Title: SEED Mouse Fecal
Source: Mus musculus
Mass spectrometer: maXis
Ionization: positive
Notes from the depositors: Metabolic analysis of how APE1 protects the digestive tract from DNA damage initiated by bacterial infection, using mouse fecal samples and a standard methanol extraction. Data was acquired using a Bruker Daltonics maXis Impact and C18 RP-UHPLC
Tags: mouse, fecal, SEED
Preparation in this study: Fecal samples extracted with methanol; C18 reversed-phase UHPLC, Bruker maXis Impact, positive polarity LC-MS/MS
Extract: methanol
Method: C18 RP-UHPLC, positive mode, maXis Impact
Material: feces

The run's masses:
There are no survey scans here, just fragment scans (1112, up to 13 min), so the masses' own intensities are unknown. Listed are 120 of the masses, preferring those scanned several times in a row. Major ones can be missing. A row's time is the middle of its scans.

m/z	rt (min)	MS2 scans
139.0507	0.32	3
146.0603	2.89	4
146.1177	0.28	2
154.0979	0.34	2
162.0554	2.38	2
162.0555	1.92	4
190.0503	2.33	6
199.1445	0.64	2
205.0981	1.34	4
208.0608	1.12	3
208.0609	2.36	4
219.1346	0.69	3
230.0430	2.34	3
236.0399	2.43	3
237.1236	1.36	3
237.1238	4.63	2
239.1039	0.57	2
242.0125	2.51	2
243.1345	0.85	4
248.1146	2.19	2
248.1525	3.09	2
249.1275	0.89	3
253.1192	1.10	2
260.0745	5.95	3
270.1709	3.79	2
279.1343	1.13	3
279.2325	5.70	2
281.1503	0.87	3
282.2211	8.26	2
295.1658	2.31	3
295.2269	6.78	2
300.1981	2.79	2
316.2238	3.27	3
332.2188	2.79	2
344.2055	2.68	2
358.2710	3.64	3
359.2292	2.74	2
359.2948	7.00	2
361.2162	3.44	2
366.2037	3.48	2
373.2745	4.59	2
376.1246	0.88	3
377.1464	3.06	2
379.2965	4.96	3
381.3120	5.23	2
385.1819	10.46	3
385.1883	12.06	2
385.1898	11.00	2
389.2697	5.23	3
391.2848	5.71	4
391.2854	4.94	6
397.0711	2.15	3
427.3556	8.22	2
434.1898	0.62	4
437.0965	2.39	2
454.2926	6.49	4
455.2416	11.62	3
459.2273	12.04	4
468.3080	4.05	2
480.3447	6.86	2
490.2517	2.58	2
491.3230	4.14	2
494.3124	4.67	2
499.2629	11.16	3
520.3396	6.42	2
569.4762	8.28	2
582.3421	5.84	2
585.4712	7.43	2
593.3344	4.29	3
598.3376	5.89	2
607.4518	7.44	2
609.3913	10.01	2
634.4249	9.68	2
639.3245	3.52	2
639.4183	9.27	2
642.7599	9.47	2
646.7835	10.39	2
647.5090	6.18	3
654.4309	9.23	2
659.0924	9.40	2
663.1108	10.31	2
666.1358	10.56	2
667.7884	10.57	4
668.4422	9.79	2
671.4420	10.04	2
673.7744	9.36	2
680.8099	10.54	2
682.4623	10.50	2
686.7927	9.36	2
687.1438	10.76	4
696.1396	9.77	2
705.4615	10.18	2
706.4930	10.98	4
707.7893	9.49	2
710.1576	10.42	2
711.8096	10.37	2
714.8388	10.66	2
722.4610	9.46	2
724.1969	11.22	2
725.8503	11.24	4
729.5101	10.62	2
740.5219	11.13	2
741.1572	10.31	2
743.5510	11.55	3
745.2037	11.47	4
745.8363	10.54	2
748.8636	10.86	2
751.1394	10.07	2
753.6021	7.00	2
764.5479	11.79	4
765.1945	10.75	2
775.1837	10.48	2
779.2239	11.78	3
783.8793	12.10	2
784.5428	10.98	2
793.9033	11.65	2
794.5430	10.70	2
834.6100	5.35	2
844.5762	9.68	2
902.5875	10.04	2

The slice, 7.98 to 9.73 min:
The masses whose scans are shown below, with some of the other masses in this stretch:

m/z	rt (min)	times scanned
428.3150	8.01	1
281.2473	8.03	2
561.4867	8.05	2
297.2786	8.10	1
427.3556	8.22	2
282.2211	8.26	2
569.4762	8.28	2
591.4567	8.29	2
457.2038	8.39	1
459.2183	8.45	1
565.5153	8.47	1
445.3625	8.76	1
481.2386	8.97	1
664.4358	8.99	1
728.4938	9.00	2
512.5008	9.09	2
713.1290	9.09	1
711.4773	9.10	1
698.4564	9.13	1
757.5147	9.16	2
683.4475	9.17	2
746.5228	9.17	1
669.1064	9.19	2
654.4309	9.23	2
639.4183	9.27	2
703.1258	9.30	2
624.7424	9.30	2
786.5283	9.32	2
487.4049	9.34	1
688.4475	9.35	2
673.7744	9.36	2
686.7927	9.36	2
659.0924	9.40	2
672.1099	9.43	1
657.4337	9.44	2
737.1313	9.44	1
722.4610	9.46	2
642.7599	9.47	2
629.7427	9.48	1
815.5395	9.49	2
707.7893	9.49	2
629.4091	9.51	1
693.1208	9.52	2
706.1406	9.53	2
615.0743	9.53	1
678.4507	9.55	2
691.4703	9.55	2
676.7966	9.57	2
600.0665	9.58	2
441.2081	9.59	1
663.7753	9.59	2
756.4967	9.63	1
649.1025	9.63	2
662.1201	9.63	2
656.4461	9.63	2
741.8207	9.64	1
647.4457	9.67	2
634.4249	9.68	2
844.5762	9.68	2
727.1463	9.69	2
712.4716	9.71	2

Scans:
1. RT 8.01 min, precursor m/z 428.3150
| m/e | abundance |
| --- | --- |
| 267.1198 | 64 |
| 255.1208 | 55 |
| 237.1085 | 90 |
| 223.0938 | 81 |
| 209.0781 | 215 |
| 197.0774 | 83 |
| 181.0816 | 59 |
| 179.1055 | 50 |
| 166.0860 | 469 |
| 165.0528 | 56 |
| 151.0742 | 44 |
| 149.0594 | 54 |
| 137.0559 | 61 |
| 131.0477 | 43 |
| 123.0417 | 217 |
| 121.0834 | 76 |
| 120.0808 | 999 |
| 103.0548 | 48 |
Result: Likely formula C27H41NO3 ([M+H]+, ion C27H42NO3+). (p = 0.98) Likely class: Carboxylic acids and derivatives.

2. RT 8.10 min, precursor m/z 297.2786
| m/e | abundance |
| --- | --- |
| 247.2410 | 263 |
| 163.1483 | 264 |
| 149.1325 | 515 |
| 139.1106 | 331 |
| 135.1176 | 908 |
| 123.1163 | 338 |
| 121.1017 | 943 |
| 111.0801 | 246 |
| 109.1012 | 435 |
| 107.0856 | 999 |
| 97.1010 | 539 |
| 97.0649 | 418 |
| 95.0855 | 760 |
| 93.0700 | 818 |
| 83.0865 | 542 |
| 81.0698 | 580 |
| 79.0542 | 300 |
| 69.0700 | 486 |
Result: Likely formula C19H36O2 ([M+H]+, ion C19H37O2+). (p = 0.82) Likely class: Fatty Acyls.

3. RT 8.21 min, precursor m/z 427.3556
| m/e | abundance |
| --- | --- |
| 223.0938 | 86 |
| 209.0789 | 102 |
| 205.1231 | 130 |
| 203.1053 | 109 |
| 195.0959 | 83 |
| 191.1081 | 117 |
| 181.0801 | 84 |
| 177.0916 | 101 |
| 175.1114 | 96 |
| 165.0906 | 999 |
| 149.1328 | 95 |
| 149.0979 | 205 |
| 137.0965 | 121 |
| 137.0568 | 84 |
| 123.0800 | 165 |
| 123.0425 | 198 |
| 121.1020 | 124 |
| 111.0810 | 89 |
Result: Best ion formula, uncertain: C29H47O2+. (p = 0.52)

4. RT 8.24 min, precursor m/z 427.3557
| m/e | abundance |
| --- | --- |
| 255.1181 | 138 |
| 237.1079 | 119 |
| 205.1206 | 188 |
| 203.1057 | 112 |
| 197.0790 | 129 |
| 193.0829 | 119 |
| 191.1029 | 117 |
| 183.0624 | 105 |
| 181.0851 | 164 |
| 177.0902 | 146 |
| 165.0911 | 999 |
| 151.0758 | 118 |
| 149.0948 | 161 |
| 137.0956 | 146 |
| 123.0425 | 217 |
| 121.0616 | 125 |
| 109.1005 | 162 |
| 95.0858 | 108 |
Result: Best ion formula, uncertain: C29H47O2+.

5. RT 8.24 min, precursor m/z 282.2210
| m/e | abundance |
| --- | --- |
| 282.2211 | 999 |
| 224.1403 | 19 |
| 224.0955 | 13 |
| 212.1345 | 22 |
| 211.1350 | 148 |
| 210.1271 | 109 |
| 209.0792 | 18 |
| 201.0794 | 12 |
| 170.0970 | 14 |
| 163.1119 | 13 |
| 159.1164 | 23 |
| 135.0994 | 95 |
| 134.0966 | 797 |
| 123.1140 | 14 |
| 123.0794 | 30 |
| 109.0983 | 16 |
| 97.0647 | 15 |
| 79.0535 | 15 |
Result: Tentatively N-phenyl-4-(2,4,4-trimethylpentan-2-yl)aniline, CC(C)(C)CC(C)(C)c1ccc(Nc2ccccc2)cc1 (C20H27N, [M+H]+). (p = 0.56). Likely class: Benzene and substituted derivatives.
Candidates for C20H27N [M+H]+, with the chance of each: N-phenyl-4-(2,4,4-trimethylpentan-2-yl)aniline, CC(C)(C)CC(C)(C)c1ccc(Nc2ccccc2)cc1 (0.56) | DBDPA, CC(C)(C)c1ccc(Nc2ccc(C(C)(C)C)cc2)cc1 (0.10) | 4-(2-methylheptan-2-yl)-N-phenylaniline, CCCCCC(C)(C)c1ccc(Nc2ccccc2)cc1 (0.06) | something else (0.28)

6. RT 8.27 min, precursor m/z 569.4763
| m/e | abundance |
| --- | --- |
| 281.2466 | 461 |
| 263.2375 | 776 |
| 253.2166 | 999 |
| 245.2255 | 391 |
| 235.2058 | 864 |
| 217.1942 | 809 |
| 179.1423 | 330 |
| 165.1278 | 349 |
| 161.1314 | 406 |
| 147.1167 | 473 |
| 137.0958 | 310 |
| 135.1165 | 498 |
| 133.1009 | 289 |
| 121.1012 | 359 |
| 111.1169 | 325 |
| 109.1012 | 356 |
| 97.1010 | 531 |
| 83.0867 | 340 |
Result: Best ion formula, uncertain: C34H65O6+. Another ion of the same compound would help confirm this. (p = 0.64)

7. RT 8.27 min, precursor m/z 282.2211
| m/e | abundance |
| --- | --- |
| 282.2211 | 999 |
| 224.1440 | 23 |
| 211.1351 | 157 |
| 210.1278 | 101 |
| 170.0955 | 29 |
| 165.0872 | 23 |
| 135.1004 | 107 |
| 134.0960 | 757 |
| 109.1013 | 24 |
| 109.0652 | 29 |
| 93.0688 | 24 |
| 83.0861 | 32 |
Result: Tentatively N-phenyl-4-(2,4,4-trimethylpentan-2-yl)aniline, CC(C)(C)CC(C)(C)c1ccc(Nc2ccccc2)cc1 (C20H27N, [M+H]+). (p = 0.57). Likely class: Benzene and substituted derivatives.
Candidates for C20H27N [M+H]+, with the chance of each: N-phenyl-4-(2,4,4-trimethylpentan-2-yl)aniline, CC(C)(C)CC(C)(C)c1ccc(Nc2ccccc2)cc1 (0.57) | DBDPA, CC(C)(C)c1ccc(Nc2ccc(C(C)(C)C)cc2)cc1 (0.10) | 4-(2-methylheptan-2-yl)-N-phenylaniline, CCCCCC(C)(C)c1ccc(Nc2ccccc2)cc1 (0.06) | something else (0.27)

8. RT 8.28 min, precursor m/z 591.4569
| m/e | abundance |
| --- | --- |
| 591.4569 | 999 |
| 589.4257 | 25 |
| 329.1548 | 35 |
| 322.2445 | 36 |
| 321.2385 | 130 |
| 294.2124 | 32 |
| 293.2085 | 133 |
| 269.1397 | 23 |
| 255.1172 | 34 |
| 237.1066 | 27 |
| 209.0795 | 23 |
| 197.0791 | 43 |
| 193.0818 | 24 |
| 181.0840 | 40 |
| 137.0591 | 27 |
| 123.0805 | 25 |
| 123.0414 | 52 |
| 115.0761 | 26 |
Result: Best ion formula, uncertain: C34H64NaO6+. A better scan would help confirm this. (p = 0.75).
Candidates for C34H64O6 [M+Na]+, with the chance of each: 4,7-di(nonanoyloxy)heptyl nonanoate, CCCCCCCCC(=O)OCCCC(CCCOC(=O)CCCCCCCC)OC(=O)CCCCCCCC (0.10) | something else (0.90)

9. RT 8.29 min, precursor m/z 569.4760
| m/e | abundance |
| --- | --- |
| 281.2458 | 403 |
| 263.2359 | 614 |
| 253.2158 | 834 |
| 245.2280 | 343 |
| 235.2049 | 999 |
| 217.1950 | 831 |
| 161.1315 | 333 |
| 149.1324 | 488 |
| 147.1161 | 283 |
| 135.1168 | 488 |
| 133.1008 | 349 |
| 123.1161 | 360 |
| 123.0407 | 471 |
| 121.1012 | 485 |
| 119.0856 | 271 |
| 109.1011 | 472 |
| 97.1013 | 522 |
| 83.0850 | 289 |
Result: Best ion formula, uncertain: C34H65O6+. Another ion of the same compound would help confirm this. (p = 0.63)

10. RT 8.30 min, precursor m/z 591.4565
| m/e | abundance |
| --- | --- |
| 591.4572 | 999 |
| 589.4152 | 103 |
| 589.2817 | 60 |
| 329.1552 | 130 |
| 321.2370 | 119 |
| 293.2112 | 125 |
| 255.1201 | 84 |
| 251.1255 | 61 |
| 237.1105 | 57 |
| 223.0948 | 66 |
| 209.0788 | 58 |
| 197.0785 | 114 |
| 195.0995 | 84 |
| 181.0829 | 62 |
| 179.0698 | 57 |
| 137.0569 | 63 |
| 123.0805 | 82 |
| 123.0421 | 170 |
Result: Best ion formula, uncertain: C34H64NaO6+. A better scan would help confirm this. (p = 0.74).
Candidates for C34H64O6 [M+Na]+, with the chance of each: 4,7-di(nonanoyloxy)heptyl nonanoate, CCCCCCCCC(=O)OCCCC(CCCOC(=O)CCCCCCCC)OC(=O)CCCCCCCC (0.10) | something else (0.90)

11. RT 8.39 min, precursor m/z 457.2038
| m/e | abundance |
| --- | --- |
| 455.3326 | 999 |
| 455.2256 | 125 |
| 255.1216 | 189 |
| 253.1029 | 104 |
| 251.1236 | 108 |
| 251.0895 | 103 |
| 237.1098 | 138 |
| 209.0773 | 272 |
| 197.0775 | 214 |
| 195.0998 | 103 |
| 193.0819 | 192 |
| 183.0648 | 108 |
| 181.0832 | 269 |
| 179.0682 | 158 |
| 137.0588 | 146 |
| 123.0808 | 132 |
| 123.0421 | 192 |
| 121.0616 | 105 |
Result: Unassigned.

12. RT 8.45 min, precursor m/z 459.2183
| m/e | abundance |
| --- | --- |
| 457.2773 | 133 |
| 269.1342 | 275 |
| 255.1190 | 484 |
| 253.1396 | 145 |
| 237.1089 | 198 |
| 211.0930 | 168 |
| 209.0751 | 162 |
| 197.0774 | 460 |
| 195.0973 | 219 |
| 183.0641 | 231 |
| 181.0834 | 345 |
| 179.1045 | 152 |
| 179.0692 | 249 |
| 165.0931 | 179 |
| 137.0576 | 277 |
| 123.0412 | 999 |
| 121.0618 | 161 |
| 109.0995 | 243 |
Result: Best ion formula, uncertain: C20H36NaO10+. Another ion of the same compound would help confirm this. (p = 0.68)

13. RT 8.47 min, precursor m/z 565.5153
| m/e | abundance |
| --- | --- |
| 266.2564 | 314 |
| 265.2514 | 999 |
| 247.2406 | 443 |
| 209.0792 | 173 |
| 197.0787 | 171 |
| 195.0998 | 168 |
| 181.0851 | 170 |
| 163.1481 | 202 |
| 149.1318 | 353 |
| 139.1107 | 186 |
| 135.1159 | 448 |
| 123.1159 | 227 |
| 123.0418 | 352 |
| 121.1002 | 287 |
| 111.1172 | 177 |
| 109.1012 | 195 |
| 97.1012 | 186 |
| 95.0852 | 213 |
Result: Best ion formula, uncertain: C36H69O4+. A better scan would help confirm this.

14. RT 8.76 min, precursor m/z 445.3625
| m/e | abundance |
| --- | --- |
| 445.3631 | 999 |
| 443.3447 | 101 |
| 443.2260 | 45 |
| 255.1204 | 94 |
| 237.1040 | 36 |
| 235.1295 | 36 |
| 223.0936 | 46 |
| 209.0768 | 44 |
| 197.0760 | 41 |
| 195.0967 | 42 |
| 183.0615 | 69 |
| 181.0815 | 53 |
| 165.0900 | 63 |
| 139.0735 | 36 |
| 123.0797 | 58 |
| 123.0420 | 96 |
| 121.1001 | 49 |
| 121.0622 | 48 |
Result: Not annotated.

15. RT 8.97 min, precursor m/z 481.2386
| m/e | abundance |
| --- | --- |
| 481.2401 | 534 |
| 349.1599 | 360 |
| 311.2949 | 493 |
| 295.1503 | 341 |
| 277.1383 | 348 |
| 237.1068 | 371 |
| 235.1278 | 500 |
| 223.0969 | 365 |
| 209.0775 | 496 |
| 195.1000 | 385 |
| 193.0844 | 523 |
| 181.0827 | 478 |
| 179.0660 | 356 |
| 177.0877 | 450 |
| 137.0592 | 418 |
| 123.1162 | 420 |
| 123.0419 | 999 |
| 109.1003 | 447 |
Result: Not annotated.

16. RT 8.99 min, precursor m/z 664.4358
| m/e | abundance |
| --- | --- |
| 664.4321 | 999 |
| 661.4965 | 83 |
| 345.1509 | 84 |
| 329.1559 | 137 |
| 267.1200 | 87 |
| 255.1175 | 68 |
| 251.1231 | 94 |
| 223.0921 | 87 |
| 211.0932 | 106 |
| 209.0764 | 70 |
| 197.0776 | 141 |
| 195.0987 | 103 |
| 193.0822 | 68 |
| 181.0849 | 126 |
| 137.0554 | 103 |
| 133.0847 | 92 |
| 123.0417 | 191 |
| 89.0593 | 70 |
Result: Low-mass fragments fit 89.0593 C4H9O2+. Often a marker: 89.0593 (polyethylene glycol unit); isomers are possible.

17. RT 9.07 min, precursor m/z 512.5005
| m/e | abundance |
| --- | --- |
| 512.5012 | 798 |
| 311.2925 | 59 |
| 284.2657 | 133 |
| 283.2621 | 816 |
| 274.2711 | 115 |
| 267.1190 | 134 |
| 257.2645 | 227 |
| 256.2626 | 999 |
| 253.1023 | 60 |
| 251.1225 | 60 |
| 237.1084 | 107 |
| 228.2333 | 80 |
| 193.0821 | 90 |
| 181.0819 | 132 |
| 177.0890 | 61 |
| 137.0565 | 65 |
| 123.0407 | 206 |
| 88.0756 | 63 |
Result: Best ion formula, uncertain: C32H66NO3+. (p = 0.65)

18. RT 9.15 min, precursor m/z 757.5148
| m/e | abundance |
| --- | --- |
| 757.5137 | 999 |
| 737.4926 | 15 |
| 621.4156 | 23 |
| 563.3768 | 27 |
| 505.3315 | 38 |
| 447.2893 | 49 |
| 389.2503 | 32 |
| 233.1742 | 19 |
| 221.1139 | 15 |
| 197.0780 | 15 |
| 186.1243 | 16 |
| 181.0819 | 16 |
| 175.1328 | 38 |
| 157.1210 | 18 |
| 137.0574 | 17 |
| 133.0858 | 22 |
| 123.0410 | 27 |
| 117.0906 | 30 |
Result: Unassigned.

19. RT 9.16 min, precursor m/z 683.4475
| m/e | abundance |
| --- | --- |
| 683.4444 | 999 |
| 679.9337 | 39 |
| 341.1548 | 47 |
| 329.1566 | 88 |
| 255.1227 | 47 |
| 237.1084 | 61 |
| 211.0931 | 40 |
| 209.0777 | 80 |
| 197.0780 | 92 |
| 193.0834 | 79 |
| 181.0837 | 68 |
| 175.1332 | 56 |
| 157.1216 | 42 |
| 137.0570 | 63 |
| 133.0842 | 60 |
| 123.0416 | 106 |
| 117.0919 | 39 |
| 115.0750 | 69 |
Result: Low-mass fragments fit 117.0919 C6H13O2+.

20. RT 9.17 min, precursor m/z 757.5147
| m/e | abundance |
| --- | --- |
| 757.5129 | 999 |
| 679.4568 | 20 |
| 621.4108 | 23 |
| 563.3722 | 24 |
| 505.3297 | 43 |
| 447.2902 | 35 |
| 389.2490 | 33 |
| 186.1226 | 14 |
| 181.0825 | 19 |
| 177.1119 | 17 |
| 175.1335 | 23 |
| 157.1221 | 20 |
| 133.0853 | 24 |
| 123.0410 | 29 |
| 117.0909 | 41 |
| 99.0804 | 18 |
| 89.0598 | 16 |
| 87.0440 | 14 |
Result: Low-mass fragments fit 89.0598 C4H9O2+, 87.0440 C4H7O2+. Often a marker: 89.0598 (polyethylene glycol unit); isomers are possible.

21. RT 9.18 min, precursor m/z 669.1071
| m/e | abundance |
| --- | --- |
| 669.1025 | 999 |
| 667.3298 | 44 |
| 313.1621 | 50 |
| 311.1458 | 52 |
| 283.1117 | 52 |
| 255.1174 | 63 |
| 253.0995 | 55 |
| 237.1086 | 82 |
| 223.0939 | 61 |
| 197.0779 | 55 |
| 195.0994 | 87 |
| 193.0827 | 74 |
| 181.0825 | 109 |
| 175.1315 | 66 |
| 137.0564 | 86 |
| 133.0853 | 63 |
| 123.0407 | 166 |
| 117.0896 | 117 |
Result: No annotation.

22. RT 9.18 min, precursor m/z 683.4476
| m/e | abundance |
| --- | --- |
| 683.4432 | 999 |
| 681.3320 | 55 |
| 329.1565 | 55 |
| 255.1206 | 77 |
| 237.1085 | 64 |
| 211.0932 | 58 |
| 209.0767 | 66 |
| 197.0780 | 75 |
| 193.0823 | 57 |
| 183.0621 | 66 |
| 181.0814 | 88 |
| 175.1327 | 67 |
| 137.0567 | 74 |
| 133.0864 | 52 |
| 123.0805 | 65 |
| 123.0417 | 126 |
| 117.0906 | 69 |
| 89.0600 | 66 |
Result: Low-mass fragments fit 89.0600 C4H9O2+. Often a marker: 89.0600 (polyethylene glycol unit); isomers are possible.

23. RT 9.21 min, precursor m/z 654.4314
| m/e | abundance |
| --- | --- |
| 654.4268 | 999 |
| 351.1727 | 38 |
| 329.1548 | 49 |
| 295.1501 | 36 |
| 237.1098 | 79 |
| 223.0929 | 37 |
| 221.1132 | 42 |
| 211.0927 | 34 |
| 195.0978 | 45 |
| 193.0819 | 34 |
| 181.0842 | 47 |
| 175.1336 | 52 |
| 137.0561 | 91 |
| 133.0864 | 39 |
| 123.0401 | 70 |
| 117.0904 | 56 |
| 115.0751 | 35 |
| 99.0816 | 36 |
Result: Low-mass fragments fit 99.0816 C6H11O+.

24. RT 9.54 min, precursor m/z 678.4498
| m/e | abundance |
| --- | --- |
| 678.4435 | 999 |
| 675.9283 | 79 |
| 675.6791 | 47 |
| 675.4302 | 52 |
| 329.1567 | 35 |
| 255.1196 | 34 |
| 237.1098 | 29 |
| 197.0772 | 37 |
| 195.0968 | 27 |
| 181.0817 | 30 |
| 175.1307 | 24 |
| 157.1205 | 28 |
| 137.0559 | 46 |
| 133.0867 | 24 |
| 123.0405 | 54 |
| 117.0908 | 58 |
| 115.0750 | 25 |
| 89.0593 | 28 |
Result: Low-mass fragments fit 133.0867 C6H13O3+, 89.0593 C4H9O2+. Often a marker: 133.0867 (polyethylene glycol unit), 89.0593 (polyethylene glycol unit); isomers are possible.

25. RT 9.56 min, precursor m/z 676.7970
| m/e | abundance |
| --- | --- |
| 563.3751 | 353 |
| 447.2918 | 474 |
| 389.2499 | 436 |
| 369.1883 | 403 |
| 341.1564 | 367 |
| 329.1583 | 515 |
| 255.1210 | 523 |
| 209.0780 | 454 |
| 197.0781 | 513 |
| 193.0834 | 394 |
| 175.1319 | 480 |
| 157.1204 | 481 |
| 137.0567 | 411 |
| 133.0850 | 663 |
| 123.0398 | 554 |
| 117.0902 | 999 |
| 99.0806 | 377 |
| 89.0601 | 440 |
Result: Low-mass fragments fit 89.0601 C4H9O2+. Often a marker: 89.0601 (polyethylene glycol unit); isomers are possible.

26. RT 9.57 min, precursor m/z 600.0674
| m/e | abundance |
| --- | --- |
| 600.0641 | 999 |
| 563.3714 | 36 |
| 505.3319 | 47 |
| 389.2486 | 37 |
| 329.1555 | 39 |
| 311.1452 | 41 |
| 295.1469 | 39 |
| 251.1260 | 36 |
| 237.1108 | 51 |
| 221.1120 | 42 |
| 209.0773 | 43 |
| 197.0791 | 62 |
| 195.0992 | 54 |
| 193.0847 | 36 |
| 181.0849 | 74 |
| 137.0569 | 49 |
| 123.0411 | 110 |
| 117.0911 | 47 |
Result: Unknown.

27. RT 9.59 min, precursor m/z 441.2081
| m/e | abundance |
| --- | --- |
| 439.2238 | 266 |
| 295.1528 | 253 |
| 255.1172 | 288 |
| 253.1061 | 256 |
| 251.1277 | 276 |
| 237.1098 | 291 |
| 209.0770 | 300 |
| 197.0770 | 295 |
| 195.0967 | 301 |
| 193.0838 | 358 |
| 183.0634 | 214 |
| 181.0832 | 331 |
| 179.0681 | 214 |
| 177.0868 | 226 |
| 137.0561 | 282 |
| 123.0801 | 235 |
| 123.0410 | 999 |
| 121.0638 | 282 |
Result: Best ion formula, uncertain: C20H34NaO9+. A better scan would help confirm this. (p = 0.77)

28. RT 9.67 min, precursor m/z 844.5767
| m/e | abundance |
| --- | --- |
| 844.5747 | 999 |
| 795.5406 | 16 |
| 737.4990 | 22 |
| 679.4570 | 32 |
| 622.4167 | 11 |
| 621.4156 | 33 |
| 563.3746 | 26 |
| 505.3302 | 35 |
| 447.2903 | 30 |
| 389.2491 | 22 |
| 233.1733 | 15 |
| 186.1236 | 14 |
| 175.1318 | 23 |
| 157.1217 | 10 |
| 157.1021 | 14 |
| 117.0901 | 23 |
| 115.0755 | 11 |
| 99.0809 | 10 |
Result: Low-mass fragments fit 157.1021 C12H13+.

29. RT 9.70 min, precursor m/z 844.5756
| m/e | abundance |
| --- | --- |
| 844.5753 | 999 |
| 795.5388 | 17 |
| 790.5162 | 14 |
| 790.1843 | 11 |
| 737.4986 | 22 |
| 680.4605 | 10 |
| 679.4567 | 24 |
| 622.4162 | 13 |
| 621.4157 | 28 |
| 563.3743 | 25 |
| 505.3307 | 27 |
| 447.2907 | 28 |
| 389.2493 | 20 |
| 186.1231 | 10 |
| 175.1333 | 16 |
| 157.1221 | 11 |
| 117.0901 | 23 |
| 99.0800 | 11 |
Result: No annotation.

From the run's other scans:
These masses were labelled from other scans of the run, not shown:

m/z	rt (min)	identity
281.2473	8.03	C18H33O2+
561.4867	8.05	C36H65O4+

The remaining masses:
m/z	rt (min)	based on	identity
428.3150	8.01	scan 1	probably C27H41NO3 [M+H]+
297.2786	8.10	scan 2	probably C19H36O2 [M+H]+
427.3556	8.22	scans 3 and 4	tentatively C29H47O2+
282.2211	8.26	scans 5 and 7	tentatively N-phenyl-4-(2,4,4-trimethylpentan-2-yl)aniline, C20H27N [M+H]+, usually a lab contaminant
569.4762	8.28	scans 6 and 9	tentatively C34H65O6+
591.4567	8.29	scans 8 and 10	tentatively C34H64NaO6+
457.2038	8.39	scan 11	unknown
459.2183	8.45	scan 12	tentatively C20H36NaO10+
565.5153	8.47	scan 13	tentatively C36H69O4+
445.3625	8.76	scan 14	unknown
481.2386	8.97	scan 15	unknown
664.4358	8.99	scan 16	unknown
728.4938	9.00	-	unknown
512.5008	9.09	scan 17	tentatively C32H66NO3+
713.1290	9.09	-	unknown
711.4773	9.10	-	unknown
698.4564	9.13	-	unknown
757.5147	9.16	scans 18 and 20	unknown
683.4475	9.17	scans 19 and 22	unknown
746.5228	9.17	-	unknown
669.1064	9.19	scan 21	unknown
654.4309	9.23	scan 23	unknown
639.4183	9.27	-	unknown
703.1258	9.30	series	probably a PEG-type polymer or detergent, in a series with steps of C2H4O
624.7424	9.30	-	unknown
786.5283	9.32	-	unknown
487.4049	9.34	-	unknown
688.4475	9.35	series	probably a PEG-type polymer or detergent, in a series with steps of C2H4O
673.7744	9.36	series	probably a PEG-type polymer or detergent, in a series with steps of C2H4O
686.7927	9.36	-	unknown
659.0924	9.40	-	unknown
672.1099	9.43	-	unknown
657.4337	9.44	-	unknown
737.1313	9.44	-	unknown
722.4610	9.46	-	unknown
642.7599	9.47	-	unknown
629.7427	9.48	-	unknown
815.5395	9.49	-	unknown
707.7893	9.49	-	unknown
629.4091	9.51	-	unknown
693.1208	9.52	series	probably a PEG-type polymer or detergent, in a series with steps of C2H4O
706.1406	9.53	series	probably a PEG-type polymer or detergent, in a series with steps of C2H4O
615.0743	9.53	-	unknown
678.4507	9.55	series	probably a PEG-type polymer or detergent, in a series with steps of C2H4O
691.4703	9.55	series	probably a PEG-type polymer or detergent, in a series with steps of C2H4O
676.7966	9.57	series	probably a PEG-type polymer or detergent, in a series with steps of C2H4O
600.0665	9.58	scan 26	unknown
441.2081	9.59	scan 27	tentatively C20H34NaO9+
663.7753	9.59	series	probably a PEG-type polymer or detergent, in a series with steps of C2H4O
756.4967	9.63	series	probably a PEG-type polymer or detergent, in a series with steps of C2H4O
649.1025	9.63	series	probably a PEG-type polymer or detergent, in a series with steps of C2H4O
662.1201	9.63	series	probably a PEG-type polymer or detergent, in a series with steps of C2H4O
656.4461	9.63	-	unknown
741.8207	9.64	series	probably a PEG-type polymer or detergent, in a series with steps of C2H4O
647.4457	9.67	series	probably a PEG-type polymer or detergent, in a series with steps of C2H4O
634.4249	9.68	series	probably a PEG-type polymer or detergent, in a series with steps of C2H4O
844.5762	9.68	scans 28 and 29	unknown
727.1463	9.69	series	probably a PEG-type polymer or detergent, in a series with steps of C2H4O
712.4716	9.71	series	probably a PEG-type polymer or detergent, in a series with steps of C2H4O